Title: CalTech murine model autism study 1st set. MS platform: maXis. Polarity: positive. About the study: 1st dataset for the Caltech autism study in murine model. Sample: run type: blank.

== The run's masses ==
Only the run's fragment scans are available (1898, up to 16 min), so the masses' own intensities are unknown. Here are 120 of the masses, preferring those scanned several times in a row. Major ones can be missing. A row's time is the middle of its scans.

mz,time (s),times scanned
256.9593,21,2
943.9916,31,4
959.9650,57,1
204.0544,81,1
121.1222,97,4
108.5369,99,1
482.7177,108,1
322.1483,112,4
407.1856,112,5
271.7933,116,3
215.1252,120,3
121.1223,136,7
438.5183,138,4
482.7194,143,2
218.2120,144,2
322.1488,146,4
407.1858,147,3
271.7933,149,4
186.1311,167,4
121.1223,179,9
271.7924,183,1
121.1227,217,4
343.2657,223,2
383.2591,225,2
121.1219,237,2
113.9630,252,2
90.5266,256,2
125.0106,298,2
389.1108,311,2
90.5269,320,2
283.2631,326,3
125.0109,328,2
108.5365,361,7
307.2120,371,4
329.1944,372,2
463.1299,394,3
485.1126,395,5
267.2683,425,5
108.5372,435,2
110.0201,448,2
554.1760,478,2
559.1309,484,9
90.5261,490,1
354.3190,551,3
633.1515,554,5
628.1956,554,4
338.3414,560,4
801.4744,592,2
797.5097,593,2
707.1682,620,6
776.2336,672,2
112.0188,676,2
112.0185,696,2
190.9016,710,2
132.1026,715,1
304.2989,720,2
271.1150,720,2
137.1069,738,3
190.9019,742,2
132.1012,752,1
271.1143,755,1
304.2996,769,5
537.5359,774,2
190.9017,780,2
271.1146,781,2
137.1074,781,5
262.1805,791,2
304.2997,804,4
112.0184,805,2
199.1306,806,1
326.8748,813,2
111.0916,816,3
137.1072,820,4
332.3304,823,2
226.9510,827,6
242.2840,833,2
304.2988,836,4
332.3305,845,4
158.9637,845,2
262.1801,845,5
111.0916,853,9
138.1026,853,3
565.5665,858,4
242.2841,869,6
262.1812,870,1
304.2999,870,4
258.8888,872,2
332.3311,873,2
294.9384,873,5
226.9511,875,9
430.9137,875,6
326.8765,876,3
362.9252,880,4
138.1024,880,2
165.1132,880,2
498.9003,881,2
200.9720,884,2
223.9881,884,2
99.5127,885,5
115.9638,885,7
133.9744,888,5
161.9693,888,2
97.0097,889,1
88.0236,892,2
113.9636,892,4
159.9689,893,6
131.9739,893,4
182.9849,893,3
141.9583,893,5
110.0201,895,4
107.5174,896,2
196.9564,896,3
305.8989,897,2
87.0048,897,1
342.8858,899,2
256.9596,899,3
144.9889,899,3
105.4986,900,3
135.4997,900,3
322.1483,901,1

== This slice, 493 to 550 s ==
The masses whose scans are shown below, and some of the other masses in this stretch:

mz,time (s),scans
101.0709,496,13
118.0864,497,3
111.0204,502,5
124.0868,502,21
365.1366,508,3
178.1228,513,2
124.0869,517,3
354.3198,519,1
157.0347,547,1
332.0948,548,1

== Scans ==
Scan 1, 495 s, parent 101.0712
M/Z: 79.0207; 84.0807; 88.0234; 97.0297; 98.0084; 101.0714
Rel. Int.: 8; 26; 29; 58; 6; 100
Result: Ion formula probably C4H9N2O+.

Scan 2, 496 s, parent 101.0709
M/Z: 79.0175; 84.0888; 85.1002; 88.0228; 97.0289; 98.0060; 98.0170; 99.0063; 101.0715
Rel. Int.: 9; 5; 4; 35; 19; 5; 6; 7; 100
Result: Likely formula C4H8N2O ([M+H]+, ion C4H9N2O+).

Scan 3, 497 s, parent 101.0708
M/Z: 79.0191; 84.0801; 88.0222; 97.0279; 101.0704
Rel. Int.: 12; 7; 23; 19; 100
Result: Ion formula probably C4H9N2O+.

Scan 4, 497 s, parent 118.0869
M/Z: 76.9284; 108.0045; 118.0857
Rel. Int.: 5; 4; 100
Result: Ion formula probably C5H12NO2+. A better scan would help confirm this.

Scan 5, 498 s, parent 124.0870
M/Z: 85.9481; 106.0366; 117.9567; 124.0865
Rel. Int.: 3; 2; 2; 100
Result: Ion formula probably C6H10N3+.

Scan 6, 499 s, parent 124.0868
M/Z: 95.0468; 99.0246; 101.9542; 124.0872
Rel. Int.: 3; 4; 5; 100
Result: Ion formula probably C6H10N3+.

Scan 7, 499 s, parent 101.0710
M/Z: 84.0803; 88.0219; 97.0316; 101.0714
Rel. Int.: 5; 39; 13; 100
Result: Ion formula probably C4H9N2O+.

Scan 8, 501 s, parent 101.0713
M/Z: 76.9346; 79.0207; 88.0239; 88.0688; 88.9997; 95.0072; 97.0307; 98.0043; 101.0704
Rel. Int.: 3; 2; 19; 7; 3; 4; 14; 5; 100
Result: Ion formula probably C4H9N2O+. A better scan would help confirm this.

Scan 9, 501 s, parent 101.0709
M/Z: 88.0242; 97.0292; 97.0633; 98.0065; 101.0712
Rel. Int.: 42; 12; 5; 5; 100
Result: Ion formula probably C4H9N2O+.

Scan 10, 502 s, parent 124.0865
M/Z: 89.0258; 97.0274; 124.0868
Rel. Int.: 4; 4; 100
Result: Ion formula probably C6H10N3+. A better scan would help confirm this.

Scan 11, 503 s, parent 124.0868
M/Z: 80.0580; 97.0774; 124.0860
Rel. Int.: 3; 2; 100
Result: Ion formula C6H10N3+; adduct and structure open. A better scan would help confirm this.

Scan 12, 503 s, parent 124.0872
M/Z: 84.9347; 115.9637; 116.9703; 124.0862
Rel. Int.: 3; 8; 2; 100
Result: Ion formula probably C6H10N3+. A better scan would help confirm this.

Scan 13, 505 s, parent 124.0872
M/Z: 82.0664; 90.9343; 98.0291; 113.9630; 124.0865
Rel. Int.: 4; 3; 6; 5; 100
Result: Ion formula probably C6H10N3+. A better scan would help confirm this.

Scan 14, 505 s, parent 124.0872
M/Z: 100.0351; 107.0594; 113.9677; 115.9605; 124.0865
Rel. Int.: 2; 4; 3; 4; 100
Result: Ion formula probably C6H10N3+.

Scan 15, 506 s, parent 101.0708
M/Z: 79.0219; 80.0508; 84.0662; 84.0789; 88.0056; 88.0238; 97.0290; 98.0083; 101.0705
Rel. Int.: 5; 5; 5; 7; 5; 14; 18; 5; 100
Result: Ion formula probably C4H9N2O+. A better scan would help confirm this.

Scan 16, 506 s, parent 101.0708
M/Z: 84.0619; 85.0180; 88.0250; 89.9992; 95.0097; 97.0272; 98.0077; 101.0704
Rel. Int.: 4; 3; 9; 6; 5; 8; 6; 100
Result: Likely formula C4H8N2O ([M+H]+, ion C4H9N2O+).

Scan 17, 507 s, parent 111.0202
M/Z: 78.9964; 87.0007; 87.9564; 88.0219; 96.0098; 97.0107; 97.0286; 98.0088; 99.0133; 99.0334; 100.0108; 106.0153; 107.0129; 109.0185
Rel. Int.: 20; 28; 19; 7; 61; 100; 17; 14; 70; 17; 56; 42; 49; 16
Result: Ion formula probably C2H8O3P+. A better scan would help confirm this. Some main peaks are unassigned, so the spectrum may be mixed.

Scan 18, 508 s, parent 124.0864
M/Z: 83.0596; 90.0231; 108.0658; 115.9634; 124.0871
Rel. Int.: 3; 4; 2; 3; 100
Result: Ion formula probably C6H10N3+.

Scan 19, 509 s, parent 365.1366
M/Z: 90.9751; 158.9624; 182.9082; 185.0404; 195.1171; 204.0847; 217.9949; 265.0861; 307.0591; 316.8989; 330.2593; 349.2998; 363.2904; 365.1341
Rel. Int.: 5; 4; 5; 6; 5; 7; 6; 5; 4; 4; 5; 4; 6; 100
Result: Ion formula probably C20H22NaO5+. This ion alone may not settle the call.

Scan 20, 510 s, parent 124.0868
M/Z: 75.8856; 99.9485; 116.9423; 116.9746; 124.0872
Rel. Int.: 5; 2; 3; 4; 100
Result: Likely formula C6H9N3 ([M+H]+, ion C6H10N3+).

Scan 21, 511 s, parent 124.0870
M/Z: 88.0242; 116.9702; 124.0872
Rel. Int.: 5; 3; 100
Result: Ion formula probably C6H10N3+. A better scan would help confirm this.

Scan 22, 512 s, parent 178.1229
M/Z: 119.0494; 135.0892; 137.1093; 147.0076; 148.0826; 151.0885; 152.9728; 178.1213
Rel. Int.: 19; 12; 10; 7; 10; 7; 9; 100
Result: Ion formula C11H16NO+; adduct and structure open. A better scan would help confirm this.

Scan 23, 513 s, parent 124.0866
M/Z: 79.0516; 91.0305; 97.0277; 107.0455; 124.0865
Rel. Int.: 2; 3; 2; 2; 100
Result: Ion formula probably C6H10N3+.

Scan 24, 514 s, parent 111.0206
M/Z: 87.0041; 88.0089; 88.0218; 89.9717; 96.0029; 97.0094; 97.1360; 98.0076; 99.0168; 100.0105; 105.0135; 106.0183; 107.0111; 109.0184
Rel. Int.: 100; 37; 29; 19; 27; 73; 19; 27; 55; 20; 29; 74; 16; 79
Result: Ion formula probably C2H8O3P+. A better scan would help confirm this. Some main peaks are unassigned, so the spectrum may be mixed.

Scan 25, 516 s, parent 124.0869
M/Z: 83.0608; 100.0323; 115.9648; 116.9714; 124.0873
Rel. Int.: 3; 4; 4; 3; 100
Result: Ion formula probably C6H10N3+.

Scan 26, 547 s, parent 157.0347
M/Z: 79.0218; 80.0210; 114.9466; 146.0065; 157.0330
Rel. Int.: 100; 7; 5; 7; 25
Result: Ion formula probably C4H13O2S2+. Class: Sulfoxides.
Fragment ions: m/z 79.0218 C2H7OS+ loss of C2H6OS; m/z 157.0330 C4H13O2S2+ (precursor)

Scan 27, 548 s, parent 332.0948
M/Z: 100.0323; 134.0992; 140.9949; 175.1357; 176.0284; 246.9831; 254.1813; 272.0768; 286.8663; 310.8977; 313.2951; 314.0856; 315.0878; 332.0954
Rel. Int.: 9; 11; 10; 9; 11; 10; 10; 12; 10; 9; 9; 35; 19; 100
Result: Ion formula probably C11H19NNaO9+. This spectrum alone may not be enough to confirm it.

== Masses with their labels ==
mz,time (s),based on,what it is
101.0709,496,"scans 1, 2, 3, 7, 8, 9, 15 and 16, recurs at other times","probably C4H8N2O [M+H]+ (perhaps background, or a peak's tail)"
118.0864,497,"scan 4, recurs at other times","tentatively C5H12NO2+ (perhaps background, or a peak's tail)"
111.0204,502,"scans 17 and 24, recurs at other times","tentatively C2H8O3P+ (the spectrum may be mixed) (perhaps background, or a peak's tail)"
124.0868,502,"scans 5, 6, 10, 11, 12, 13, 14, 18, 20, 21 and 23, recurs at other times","probably C6H9N3 [M+H]+ (perhaps background, or a peak's tail)"
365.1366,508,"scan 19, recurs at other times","tentatively C20H22NaO5+ (perhaps background, or a peak's tail)"
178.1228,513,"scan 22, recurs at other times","probably C11H16NO+ (perhaps background, or a peak's tail)"
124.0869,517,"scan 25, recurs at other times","tentatively C6H10N3+ (perhaps background, or a peak's tail)"
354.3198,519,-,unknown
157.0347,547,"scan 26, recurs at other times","tentatively C4H13O2S2+ (perhaps background, or a peak's tail)"
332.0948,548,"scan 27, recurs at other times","tentatively C11H19NNaO9+ (perhaps background, or a peak's tail)"